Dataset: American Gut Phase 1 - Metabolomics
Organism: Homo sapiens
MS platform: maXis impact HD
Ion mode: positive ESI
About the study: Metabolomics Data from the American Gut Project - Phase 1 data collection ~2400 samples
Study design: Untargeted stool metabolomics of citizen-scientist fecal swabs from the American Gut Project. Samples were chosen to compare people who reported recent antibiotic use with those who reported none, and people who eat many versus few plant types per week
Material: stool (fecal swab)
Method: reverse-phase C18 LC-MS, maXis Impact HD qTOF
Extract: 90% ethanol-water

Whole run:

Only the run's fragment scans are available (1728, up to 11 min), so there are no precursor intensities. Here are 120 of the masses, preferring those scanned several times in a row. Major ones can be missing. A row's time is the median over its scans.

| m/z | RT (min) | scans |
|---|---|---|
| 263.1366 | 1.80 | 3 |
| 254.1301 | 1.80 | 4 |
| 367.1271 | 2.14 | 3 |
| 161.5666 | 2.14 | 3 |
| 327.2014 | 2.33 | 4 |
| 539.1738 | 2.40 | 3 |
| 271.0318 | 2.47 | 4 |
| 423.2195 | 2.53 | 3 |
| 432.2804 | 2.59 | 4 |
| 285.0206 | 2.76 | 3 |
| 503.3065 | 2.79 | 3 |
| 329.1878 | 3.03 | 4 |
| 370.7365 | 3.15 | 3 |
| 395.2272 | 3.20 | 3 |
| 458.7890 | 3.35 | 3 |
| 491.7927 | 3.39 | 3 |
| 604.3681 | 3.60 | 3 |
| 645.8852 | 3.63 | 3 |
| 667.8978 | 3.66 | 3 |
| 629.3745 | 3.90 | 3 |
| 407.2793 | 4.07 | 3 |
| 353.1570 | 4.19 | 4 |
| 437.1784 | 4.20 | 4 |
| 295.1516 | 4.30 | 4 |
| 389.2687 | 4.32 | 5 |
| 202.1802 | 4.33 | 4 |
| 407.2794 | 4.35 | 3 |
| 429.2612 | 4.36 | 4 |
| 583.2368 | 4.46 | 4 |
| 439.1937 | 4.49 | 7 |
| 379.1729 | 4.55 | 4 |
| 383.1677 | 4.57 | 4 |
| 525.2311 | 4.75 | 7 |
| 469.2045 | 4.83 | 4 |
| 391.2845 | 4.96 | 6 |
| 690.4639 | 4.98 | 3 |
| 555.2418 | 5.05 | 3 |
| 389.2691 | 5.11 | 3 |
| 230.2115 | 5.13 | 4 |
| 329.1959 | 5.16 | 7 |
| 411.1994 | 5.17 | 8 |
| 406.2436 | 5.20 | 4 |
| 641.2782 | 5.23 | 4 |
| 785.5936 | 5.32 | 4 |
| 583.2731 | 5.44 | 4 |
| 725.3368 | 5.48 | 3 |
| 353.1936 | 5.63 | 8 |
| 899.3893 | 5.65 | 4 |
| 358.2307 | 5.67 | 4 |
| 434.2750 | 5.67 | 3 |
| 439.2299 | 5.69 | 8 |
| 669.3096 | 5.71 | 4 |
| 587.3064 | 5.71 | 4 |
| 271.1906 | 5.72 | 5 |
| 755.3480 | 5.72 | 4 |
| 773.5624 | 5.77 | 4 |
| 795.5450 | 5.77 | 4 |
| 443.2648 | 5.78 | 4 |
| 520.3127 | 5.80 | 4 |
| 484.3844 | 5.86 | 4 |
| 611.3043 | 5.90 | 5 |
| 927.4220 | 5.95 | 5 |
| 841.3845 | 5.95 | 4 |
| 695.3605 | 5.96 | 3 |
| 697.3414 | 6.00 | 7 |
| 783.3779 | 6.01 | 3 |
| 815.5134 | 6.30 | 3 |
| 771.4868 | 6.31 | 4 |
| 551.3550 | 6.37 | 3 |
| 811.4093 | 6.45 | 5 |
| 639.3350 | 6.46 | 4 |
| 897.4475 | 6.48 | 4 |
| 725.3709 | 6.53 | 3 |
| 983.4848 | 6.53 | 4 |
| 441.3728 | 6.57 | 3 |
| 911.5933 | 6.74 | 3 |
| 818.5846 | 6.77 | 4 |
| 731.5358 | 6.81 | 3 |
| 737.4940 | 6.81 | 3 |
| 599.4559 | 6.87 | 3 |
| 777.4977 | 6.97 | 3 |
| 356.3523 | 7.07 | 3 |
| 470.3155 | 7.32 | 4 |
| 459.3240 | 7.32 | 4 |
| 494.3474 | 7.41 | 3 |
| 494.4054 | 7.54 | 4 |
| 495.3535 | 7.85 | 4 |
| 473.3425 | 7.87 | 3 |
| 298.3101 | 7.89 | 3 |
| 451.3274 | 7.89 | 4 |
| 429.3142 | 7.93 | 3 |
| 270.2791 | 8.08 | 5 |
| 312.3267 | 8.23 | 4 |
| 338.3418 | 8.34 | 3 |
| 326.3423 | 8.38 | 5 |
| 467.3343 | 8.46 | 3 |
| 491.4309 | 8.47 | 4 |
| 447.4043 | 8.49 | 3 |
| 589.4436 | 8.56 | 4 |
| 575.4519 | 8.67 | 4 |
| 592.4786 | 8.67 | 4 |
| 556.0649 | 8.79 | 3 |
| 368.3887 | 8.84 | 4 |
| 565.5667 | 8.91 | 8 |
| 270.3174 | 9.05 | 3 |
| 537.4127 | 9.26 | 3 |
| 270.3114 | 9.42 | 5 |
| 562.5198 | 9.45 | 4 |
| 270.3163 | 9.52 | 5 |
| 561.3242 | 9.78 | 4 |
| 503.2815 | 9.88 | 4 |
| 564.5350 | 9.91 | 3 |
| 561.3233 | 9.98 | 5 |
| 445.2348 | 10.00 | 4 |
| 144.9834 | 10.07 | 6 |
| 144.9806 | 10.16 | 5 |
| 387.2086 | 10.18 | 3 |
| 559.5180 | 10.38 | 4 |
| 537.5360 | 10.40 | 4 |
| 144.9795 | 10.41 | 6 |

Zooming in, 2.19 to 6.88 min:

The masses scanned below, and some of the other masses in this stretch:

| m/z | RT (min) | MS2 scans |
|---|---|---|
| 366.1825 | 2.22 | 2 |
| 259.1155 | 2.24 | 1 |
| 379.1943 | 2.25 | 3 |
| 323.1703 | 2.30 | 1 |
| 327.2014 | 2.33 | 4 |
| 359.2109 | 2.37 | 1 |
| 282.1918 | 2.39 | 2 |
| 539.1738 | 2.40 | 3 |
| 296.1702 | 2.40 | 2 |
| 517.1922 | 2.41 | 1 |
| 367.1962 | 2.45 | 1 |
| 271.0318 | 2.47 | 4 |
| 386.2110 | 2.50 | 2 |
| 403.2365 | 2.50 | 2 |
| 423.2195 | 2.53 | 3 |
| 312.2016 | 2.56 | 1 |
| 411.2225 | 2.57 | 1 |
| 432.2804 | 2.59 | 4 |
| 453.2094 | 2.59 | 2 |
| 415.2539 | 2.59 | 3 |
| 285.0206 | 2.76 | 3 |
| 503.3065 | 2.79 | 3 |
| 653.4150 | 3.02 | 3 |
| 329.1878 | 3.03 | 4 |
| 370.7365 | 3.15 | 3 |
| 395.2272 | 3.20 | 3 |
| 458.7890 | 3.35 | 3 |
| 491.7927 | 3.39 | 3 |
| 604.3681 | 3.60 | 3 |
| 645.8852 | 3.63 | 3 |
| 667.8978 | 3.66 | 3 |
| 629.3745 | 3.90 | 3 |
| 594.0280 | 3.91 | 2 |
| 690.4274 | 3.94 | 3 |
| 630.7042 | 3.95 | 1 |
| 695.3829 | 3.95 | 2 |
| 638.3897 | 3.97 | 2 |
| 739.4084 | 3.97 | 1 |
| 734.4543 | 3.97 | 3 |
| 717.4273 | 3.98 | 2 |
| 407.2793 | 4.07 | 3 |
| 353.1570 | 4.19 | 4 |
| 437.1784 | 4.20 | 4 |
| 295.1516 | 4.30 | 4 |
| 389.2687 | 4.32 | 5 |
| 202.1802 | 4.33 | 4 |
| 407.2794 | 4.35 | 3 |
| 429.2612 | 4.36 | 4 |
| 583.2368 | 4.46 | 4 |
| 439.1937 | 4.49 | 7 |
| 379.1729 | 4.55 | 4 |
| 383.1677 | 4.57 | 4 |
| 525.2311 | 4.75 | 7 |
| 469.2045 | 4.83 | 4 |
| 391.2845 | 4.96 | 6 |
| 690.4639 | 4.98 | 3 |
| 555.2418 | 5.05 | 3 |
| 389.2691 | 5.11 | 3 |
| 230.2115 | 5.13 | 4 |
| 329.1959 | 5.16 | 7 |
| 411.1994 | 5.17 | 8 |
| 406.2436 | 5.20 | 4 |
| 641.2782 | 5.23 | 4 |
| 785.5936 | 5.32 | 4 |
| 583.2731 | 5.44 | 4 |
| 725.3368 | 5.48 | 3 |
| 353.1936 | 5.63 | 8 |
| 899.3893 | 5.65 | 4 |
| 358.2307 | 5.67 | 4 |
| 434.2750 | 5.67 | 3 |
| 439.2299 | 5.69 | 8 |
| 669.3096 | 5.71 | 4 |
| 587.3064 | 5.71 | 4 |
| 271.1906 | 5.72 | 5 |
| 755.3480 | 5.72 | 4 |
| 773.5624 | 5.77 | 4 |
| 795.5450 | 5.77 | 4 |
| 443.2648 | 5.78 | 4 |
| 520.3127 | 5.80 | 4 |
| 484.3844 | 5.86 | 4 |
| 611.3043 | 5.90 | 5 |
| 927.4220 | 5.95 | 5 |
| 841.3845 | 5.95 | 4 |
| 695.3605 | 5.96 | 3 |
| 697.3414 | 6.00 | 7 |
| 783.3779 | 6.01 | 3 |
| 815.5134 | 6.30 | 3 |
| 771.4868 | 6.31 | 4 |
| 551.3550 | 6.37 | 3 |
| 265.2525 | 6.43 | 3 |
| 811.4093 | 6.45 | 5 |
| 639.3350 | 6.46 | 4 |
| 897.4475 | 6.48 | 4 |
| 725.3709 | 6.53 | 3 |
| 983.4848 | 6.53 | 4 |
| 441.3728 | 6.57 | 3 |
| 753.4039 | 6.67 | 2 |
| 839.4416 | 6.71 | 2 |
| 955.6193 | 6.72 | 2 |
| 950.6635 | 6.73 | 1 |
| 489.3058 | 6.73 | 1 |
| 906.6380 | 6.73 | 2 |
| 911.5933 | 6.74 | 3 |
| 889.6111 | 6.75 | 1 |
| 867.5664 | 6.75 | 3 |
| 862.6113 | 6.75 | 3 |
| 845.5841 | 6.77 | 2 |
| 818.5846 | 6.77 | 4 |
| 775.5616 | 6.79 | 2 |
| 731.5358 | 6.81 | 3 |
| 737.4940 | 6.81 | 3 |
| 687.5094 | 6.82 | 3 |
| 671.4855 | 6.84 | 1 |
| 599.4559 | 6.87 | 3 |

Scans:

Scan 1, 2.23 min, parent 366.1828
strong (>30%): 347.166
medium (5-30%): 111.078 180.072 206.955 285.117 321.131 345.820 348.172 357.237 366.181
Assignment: Losses from the precursor: H2O to 348.172. Formula candidates: C19H29NO4P+, score 0.11. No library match.

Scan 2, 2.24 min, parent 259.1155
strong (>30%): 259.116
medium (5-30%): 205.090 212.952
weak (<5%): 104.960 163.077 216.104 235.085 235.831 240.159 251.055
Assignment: Tentative composition C15H16NO3+. What was isolated is the M+1 isotope of that ion.

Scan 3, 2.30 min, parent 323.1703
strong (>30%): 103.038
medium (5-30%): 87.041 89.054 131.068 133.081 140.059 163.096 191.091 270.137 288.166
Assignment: Tentative composition C14H27O8+.
Peak assignments: 103.038 C4H7O3+; 163.096 C7H15O4+; 191.091 C8H15O5+
Ranked candidates for C14H26O8 [M+H]+: 0.05 1,4,7,10,13,16,19-heptaoxacyclohenicosan-2-one, O=C1COCCOCCOCCOCCOCCOCCO1; 0.04 CC(=O)OCCOCCOCCOCCOCCOC(C)=O; 0.04 CCOCCOCC(=O)OCCOC(=O)COCCOCC; 0.87 not listed

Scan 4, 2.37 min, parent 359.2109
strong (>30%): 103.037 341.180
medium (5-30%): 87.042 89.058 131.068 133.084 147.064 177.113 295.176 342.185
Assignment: Probably not a sample metabolite as such: magnesium adduct ion, MgC17H35O4S+.

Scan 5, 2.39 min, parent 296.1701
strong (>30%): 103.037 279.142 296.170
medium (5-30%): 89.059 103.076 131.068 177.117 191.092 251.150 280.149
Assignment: [M+NH4]+ of C12H22O7; best candidate, uncertain: 1,4,7,10,13,16-hexaoxacyclooctadecan-2-one, O=C1COCCOCCOCCOCCOCCO1. This scan alone may not settle the call.
Peak assignments: 89.059 C4H9O2+; 103.076 C5H11O2+; 191.092 C8H15O5+; 279.142 C12H23O7+; 296.170 precursor
Ranked candidates for C12H22O7 [M+NH4]+: 0.58 1,4,7,10,13,16-hexaoxacyclooctadecan-2-one, O=C1COCCOCCOCCOCCOCCO1; 0.42 not listed

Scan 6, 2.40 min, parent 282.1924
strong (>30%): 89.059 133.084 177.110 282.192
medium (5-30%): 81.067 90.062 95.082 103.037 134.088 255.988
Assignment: The ion is C12H28NO6+. This scan alone may not settle the call.

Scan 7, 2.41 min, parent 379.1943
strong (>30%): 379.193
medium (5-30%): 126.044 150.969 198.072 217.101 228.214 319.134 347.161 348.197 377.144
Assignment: Tentative composition C15H32NaO9+. Another ion of the same compound would help confirm this.

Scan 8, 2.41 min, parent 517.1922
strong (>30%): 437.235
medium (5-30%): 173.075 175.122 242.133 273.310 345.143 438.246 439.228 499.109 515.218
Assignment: Tentative composition C18H38NaO13S+. Another ion of the same compound would help confirm this.
Peak assignments: 437.235 C18H38NaO10+

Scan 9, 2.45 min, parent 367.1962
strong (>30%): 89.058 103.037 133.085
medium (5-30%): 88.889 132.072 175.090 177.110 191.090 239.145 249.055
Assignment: Tentative composition C16H31O9+. Much of the strong signal is not assigned to this ion.

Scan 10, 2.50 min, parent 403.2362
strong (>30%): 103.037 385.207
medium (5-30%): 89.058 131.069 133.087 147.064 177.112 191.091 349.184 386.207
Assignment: Probably not a sample metabolite as such: magnesium adduct ion, MgC14H36N4O6Na+.

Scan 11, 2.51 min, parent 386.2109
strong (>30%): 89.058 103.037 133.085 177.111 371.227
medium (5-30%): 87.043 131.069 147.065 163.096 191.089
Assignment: Probably not a sample metabolite as such: magnesium adduct ion, MgC13H34N2O9+.

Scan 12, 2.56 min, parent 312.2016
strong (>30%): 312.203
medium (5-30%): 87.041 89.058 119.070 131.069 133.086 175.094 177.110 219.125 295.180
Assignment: Tentative composition C13H30NO7+.

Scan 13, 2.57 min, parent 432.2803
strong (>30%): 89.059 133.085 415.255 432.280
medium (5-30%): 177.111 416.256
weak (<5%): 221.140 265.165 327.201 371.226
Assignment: Likely Nonaethylene glycol, OCCOCCOCCOCCOCCOCCOCCOCCOCCO (C18H38O10, [M+NH4]+).
Peak assignments: 89.059 C4H9O2+ (piece *CCOCCO); 133.085 C6H13O3+ (piece *CCOCCOCCO); 371.226 C16H35O9+ (piece *OCCOCCOCCOCCOCCOCCOCCOCCO); 415.255 C18H39O10+; 432.280 precursor
Ranked candidates for C18H38O10 [M+NH4]+: 0.87 Nonaethylene glycol, OCCOCCOCCOCCOCCOCCOCCOCCOCCO; 0.13 not listed

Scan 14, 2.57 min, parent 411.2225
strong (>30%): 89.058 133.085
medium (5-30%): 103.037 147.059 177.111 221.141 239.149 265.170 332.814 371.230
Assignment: Ion C18H35O10+, likely [M+H]+ of C18H34O10; structure open.

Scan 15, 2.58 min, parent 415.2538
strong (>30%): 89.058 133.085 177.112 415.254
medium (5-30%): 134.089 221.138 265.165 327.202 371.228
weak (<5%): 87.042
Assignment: Appears at about the same time as scan 13, and the two masses fit one molecule, C18H38O10, as [M+NH4]+ there and [M+H]+ here. Nonaethylene glycol, C18H38O10, [M+H]+, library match (level 2). SMILES OCCOCCOCCOCCOCCOCCOCCOCCOCCO.
Peak assignments: 133.085 C6H13O3+ (piece *CCOCCOCCO); 221.138 C10H21O5+ (piece *CCOCCOCCOCCOCCO); 265.165 C12H25O6+ (piece *CCOCCOCCOCCOCCOCCO); 327.202 C14H31O8+ (piece *OCCOCCOCCOCCOCCOCCOCCO); 371.228 C16H35O9+; 415.254 precursor

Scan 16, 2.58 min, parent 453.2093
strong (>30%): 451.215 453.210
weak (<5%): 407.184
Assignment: Elutes with scan 13, and together they fit one molecule, C18H38O10, as [M+NH4]+ there and [M+K]+ here. The ion is then C18H38KO10+.

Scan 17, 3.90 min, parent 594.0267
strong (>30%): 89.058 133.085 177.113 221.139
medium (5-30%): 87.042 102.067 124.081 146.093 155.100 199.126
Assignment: Tentative composition C25H20BrF3N3O4S+. Another ion of the same compound would help confirm this.

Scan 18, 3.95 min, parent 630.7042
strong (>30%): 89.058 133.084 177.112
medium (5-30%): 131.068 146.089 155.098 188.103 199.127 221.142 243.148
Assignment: Formula: undetermined. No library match.

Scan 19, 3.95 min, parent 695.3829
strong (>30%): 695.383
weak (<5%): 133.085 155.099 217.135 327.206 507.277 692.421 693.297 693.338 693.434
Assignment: The ion is C31H60NaO15+. Another ion of the same compound would help confirm this.

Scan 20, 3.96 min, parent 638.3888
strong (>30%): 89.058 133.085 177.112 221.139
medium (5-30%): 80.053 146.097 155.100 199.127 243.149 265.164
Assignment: Formula: undetermined. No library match.

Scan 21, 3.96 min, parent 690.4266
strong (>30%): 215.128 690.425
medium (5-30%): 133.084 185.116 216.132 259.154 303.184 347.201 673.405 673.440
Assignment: Ion C31H64NO15+, likely [M+NH4]+ of C31H60O15; structure open. This scan alone may not settle the call.
Peak assignments: 185.116 C10H17O3+; 215.128 C11H19O4+; 259.154 C13H23O5+; 303.184 C18H25NO3+•; 347.201 C24H27O2+; 690.425 precursor
Ranked candidates for C31H60O15 [M+NH4]+: 0.16 O=C(O)CCCCCCCC(=O)OCCOCCOCCOCCOCCOCCOCCOCCOCCOCCOCCO (in silico); 0.84 not listed

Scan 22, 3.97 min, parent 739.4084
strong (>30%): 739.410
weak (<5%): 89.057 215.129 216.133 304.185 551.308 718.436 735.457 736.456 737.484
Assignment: The ion is C33H64NaO16+. Another ion of the same compound would help confirm this.

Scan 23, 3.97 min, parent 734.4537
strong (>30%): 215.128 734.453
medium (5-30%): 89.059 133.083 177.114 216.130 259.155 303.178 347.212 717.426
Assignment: Ion C33H68NO16+, likely [M+NH4]+ of C33H64O16; structure open.
Peak assignments: 89.059 C4H9O2+; 215.128 C11H19O4+; 259.155 C13H23O5+; 303.178 C15H27O6+; 717.426 C33H65O16+; 734.453 precursor

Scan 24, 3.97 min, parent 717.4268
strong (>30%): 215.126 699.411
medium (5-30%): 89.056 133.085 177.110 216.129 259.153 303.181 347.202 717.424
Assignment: Appears at about the same time as scan 23, and together they fit one molecule, C33H64O16, as [M+NH4]+ there and [M+H]+ here. So this ion is probably C33H65O16+.
Peak assignments: 133.085 C6H13O3+; 215.126 C11H19O4+; 259.153 C13H23O5+; 303.181 C15H27O6+; 699.411 C33H63O15+; 717.424 precursor

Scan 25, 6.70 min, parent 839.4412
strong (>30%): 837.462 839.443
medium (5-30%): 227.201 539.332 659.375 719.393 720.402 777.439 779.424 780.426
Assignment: Tentative composition C41H68NaO16+. This scan alone may not settle the call.
Peak assignments: 227.201 C14H27O2+; 539.332 C31H48NaO6+; 659.375 C35H56NaO10+; 719.393 C37H60NaO12+; 777.439 C40H66NaO13+; 779.424 C41H63O14+; 839.443 precursor

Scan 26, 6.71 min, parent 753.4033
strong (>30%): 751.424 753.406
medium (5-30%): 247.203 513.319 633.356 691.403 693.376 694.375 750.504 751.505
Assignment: Formula: undetermined. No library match.

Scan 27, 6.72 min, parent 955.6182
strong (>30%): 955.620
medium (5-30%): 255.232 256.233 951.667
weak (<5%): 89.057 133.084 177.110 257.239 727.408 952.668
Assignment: The ion is C46H92NaO18+. Another ion of the same compound would help confirm this.

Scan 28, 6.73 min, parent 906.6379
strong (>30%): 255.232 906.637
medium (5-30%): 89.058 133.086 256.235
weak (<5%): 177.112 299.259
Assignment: [M+NH4]+ of C44H88O17; probably CCCCCCCCCCCCCC(=O)OCCOCCOCCOCCOCCOCCOCCOCCOCCOCCOCCOCCOCCOCCOCCO or a near isomer.
Peak assignments: 133.086 C6H13O3+; 255.232 C16H31O2+; 906.637 precursor

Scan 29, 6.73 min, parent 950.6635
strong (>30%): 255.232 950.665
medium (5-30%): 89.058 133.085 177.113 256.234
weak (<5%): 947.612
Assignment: [M+NH4]+ of C46H92O18; probably CCCCCCCCCCCCCC(=O)OCCOCCOCCOCCOCCOCCOCCOCCOCCOCCOCCOCCOCCOCCOCCOCCO or a near isomer.
Peak assignments: 133.085 C6H13O3+; 255.232 C16H31O2+; 950.665 precursor

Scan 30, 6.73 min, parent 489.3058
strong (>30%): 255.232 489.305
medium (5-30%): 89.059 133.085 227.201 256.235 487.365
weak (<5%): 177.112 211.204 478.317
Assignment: Tentative composition C25H45O9+. The call may need more than this one scan.
Peak assignments: 89.059 C4H9O2+; 211.204 C14H27O+; 227.201 C14H27O2+; 255.232 C16H31O2+; 489.305 precursor

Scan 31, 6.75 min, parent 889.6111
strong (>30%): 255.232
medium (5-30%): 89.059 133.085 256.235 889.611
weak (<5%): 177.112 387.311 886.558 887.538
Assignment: Elutes with scan 28, and the two masses fit one molecule, C44H88O17, as [M+NH4]+ there and [M+H]+ here. Tentatively CCCCCCCCCCCCCC(=O)OCCOCCOCCOCCOCCOCCOCCOCCOCCOCCOCCOCCOCCOCCOCCO or a related isomer (C44H88O17, [M+H]+).
Peak assignments: 89.059 C4H9O2+; 133.085 C6H13O3+; 255.232 C16H31O2+; 889.611 precursor

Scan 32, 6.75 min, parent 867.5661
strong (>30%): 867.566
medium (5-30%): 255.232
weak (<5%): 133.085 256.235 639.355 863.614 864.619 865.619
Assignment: Tentative composition C42H84NaO16+. Another ion of the same compound would help confirm this.

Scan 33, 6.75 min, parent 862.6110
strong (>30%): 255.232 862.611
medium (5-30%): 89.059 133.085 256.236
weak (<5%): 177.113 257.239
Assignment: [M+NH4]+ of C42H84O16; probably CCCCCCCCCCCCCC(=O)OCCOCCOCCOCCOCCOCCOCCOCCOCCOCCOCCOCCOCCOCCO or a near isomer.
Peak assignments: 89.059 C4H9O2+; 133.085 C6H13O3+; 255.232 C16H31O2+; 862.611 precursor

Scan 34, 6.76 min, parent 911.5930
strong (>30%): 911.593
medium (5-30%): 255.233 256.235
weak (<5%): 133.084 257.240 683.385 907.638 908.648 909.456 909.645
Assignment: Comes out with scan 28, and together they fit one molecule, C44H88O17, as [M+NH4]+ there and [M+Na]+ here. That would make the ion C44H88NaO17+.

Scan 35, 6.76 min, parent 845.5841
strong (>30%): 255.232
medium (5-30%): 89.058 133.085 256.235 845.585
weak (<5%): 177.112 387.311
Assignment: Elutes with scan 33, and the two masses fit one molecule, C42H84O16, as [M+NH4]+ there and [M+H]+ here. Tentatively CCCCCCCCCCCCCC(=O)OCCOCCOCCOCCOCCOCCOCCOCCOCCOCCOCCOCCOCCOCCO or a related isomer (C42H84O16, [M+H]+).
Peak assignments: 133.085 C6H13O3+; 255.232 C16H31O2+; 845.585 precursor

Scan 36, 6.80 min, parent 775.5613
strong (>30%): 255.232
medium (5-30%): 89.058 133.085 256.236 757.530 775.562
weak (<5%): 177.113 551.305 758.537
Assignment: Tentative composition C39H81O14+. What was isolated is the M+2 isotope of that ion.

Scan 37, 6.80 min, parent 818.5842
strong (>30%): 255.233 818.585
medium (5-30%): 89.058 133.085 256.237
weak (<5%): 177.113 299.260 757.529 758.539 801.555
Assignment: Tentatively CCCCCCCCCCCCCC(=O)OCCOCCOCCOCCOCCOCCOCCOCCOCCOCCOCCOCCOCCO or a related isomer (C40H80O15, [M+NH4]+). This scan alone may not settle the call.
Peak assignments: 255.233 C16H31O2+; 818.585 precursor

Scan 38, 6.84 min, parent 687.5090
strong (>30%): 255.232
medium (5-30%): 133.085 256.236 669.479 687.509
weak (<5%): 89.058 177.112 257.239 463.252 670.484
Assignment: Tentative composition C35H73O12+. What was isolated is the M+2 isotope of that ion.

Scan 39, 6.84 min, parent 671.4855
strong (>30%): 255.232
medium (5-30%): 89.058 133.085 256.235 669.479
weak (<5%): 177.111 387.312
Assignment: Tentative composition C36H72KO8+.
Peak assignments: 255.232 C16H31O2+
Ranked candidates for C36H72O8 [M+K]+: 0.17 CCCCCCCCCCCCCC(=O)OCCOCCOCCOCCOCCOCCOCCCCCCCCCC (in silico); 0.83 not listed

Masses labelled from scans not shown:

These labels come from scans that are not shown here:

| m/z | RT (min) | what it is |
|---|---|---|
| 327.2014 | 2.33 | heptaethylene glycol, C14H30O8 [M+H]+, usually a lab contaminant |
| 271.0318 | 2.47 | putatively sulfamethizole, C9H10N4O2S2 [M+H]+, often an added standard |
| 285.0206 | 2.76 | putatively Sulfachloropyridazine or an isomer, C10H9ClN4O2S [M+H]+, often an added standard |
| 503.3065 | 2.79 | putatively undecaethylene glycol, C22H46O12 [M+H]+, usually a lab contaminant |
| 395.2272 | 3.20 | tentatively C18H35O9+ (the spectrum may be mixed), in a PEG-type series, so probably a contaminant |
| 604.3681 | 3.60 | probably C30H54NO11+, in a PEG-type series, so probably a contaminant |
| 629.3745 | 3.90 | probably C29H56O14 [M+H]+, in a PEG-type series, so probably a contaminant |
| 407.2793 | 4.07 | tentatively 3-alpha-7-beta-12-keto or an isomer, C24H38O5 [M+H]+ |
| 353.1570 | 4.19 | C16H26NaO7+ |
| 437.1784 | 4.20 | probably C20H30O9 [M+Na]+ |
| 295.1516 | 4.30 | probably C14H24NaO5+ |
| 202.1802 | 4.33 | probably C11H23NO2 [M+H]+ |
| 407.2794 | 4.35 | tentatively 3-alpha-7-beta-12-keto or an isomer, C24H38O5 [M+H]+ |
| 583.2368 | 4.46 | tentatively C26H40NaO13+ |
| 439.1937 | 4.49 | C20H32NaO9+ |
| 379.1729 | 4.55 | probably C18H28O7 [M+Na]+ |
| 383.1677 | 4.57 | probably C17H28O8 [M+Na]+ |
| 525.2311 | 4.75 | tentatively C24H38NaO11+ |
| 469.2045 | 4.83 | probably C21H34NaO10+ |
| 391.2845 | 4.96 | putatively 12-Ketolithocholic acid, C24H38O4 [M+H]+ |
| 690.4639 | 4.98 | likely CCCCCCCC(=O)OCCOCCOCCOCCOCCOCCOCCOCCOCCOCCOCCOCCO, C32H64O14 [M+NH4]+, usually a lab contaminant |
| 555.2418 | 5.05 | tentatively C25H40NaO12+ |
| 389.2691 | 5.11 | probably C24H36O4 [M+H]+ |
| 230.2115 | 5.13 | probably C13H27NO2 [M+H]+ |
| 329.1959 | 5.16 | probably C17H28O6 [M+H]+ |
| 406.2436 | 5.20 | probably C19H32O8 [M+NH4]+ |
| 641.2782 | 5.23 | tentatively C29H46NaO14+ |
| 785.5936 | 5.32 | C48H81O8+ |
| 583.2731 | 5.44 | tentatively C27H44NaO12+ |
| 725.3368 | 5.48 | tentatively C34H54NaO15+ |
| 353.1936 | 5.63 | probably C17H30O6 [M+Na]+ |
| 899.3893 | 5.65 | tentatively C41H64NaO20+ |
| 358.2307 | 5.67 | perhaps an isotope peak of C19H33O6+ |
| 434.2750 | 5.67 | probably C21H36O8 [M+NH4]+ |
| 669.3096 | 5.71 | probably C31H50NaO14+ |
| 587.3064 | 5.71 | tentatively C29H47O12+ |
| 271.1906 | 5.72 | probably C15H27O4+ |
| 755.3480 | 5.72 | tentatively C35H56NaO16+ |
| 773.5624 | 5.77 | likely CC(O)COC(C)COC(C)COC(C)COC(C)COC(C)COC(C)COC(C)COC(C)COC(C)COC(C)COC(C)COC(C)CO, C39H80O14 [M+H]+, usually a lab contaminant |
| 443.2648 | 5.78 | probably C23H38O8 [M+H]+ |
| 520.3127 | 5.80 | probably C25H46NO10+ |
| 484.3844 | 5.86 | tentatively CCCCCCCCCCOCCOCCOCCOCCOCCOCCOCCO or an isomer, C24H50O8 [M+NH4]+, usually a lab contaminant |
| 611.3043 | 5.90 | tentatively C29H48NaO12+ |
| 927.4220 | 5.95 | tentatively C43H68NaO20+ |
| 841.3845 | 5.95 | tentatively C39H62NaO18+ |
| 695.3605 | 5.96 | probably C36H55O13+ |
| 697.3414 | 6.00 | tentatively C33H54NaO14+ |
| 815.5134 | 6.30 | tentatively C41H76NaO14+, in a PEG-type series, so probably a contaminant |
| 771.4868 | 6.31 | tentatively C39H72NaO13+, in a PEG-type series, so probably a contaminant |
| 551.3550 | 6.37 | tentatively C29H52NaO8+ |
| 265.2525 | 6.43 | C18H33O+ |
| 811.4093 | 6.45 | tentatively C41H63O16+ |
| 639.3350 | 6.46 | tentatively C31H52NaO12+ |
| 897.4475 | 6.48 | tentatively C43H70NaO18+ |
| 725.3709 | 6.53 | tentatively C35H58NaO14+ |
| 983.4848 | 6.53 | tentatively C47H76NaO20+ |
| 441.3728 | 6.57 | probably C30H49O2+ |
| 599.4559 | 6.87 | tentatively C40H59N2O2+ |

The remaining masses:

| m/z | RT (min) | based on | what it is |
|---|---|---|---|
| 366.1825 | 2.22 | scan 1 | unknown |
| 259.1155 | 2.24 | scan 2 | perhaps an isotope peak of C15H16NO3+ |
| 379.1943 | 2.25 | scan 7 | tentatively C15H32NaO9+ |
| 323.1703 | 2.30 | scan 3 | tentatively C14H27O8+ |
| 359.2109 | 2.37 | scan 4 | probably a magnesium adduct ion, in a PEG-type series, so probably a contaminant |
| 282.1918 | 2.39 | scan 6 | probably C12H28NO6+ |
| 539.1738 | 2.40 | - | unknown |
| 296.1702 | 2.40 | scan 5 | tentatively 1,4,7,10,13,16-hexaoxacyclooctadecan-2-one, C12H22O7 [M+NH4]+, usually a lab contaminant |
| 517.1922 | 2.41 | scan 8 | tentatively C18H38NaO13S+ |
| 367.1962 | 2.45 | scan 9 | tentatively C16H31O9+ (the spectrum may be mixed) |
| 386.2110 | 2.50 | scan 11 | probably a magnesium adduct ion |
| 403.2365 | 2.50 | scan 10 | probably a magnesium adduct ion, in a PEG-type series, so probably a contaminant |
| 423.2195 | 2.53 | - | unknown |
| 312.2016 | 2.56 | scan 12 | tentatively C13H30NO7+ |
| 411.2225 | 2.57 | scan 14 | probably C18H34O10 [M+H]+ |
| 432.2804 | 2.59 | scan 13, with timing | probably [M+NH4]+ of the molecule that gives 415.2539 (putatively Nonaethylene glycol), usually a lab contaminant |
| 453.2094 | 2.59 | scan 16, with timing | probably [M+K]+ of the molecule that gives 415.2539 (putatively Nonaethylene glycol), usually a lab contaminant |
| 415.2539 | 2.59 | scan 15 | putatively Nonaethylene glycol, C18H38O10 [M+H]+, usually a lab contaminant |
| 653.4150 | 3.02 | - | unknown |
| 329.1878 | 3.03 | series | likely a PEG-type polymer or detergent, one of a series with steps of C2H4O |
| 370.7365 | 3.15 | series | likely a PEG-type polymer or detergent, one of a series with steps of C2H4O |
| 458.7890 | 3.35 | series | likely a PEG-type polymer or detergent, one of a series with steps of C2H4O |
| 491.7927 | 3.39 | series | likely a PEG-type polymer or detergent, one of a series with steps of C2H4O |
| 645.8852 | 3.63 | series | likely a PEG-type polymer or detergent, one of a series with steps of C2H4O |
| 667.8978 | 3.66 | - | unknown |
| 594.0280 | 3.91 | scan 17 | tentatively C25H20BrF3N3O4S+ |
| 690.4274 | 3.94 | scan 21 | probably C31H60O15 [M+NH4]+ |
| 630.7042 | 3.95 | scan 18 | unknown |
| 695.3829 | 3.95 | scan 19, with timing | probably [M+Na]+ of the molecule that gives 690.4274 (C31H60O15) |
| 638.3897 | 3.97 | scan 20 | unknown |
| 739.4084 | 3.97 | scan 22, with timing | probably [M+Na]+ of the molecule that gives 734.4543 (C33H64O16) |
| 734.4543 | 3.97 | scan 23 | probably C33H64O16 [M+NH4]+ |
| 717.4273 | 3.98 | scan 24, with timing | probably [M+H]+ of the molecule that gives 734.4543 (C33H64O16) |
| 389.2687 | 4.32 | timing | probably [M+H-H2O]+ of the molecule that gives 407.2794 (tentatively 3-alpha-7-beta-12-keto or an isomer) |
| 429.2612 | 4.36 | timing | probably [M+Na]+ of the molecule that gives 407.2794 (tentatively 3-alpha-7-beta-12-keto or an isomer) |
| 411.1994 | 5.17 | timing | probably [M+Na]+ of the molecule that gives 406.2436 (C19H32O8) |
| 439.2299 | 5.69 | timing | probably [M+Na]+ of the molecule that gives 434.2750 (C21H36O8) |
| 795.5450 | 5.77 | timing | probably [M+Na]+ of the molecule that gives 773.5624 (C39H80O14), usually a lab contaminant |
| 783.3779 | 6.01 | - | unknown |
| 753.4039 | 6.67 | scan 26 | unknown |
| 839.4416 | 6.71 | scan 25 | tentatively C41H68NaO16+ |
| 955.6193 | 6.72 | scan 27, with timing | probably [M+Na]+ of the molecule that gives 950.6635 (C46H92O18), usually a lab contaminant |
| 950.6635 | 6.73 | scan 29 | likely CCCCCCCCCCCCCC(=O)OCCOCCOCCOCCOCCOCCOCCOCCOCCOCCOCCOCCOCCOCCOCCOCCO or an isomer, C46H92O18 [M+NH4]+, usually a lab contaminant |
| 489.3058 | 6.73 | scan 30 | tentatively C25H45O9+ |
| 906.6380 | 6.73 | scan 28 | likely CCCCCCCCCCCCCC(=O)OCCOCCOCCOCCOCCOCCOCCOCCOCCOCCOCCOCCOCCOCCOCCO or an isomer, C44H88O17 [M+NH4]+, usually a lab contaminant |
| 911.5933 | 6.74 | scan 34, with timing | probably [M+Na]+ of the molecule that gives 906.6380 (C44H88O17), usually a lab contaminant |
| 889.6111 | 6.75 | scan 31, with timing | probably [M+H]+ of the molecule that gives 906.6380 (C44H88O17), usually a lab contaminant |
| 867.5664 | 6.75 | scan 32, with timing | probably [M+Na]+ of the molecule that gives 862.6113 (C42H84O16), usually a lab contaminant |
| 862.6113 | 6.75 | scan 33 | likely CCCCCCCCCCCCCC(=O)OCCOCCOCCOCCOCCOCCOCCOCCOCCOCCOCCOCCOCCOCCO or an isomer, C42H84O16 [M+NH4]+, usually a lab contaminant |
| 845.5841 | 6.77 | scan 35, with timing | probably [M+H]+ of the molecule that gives 862.6113 (C42H84O16), usually a lab contaminant |
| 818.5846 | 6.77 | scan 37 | tentatively CCCCCCCCCCCCCC(=O)OCCOCCOCCOCCOCCOCCOCCOCCOCCOCCOCCOCCOCCO or an isomer, C40H80O15 [M+NH4]+, usually a lab contaminant |
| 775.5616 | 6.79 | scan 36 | perhaps an isotope peak of C39H81O14+ |
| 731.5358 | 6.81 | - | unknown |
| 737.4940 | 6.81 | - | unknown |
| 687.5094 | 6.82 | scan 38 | perhaps an isotope peak of C35H73O12+ |
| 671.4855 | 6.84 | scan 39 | tentatively C36H72KO8+ |

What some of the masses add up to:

- At 2.59 min, 3 masses probably come from one molecule, putatively Nonaethylene glycol (C18H38O10), usually a lab contaminant: 415.2539 [M+H]+, 432.2804 [M+NH4]+ and 453.2094 [M+K]+.
- At 3.94 min, 2 masses probably come from one molecule, C31H60O15: 690.4274 [M+NH4]+ and 695.3829 [M+Na]+.
- At 3.97 min, 3 masses probably come from one molecule, C33H64O16: 734.4543 [M+NH4]+, 717.4273 [M+H]+ and 739.4084 [M+Na]+.
- At 4.35 min, 3 masses probably come from one molecule, tentatively 3-alpha-7-beta-12-keto or an isomer (C24H38O5): 407.2794 [M+H]+, 429.2612 [M+Na]+ and 389.2687 [M+H-H2O]+.
- At 5.20 min, 2 masses probably come from one molecule, C19H32O8: 406.2436 [M+NH4]+ and 411.1994 [M+Na]+.
- At 5.67 min, 2 masses probably come from one molecule, C21H36O8: 434.2750 [M+NH4]+ and 439.2299 [M+Na]+.
- At 5.77 min, 2 masses probably come from one molecule, likely CC(O)COC(C)COC(C)COC(C)COC(C)COC(C)COC(C)COC(C)COC(C)COC(C)COC(C)COC(C)COC(C)CO (C39H80O14), usually a lab contaminant: 773.5624 [M+H]+ and 795.5450 [M+Na]+.
- At 6.73 min, 2 masses probably come from one molecule, likely CCCCCCCCCCCCCC(=O)OCCOCCOCCOCCOCCOCCOCCOCCOCCOCCOCCOCCOCCOCCOCCOCCO or an isomer (C46H92O18), usually a lab contaminant: 950.6635 [M+NH4]+ and 955.6193 [M+Na]+.
- At 6.73 min, 3 masses probably come from one molecule, likely CCCCCCCCCCCCCC(=O)OCCOCCOCCOCCOCCOCCOCCOCCOCCOCCOCCOCCOCCOCCOCCO or an isomer (C44H88O17), usually a lab contaminant: 906.6380 [M+NH4]+, 889.6111 [M+H]+ and 911.5933 [M+Na]+.
- At 6.75 min, 3 masses probably come from one molecule, likely CCCCCCCCCCCCCC(=O)OCCOCCOCCOCCOCCOCCOCCOCCOCCOCCOCCOCCOCCOCCO or an isomer (C42H84O16), usually a lab contaminant: 862.6113 [M+NH4]+, 845.5841 [M+H]+ and 867.5664 [M+Na]+.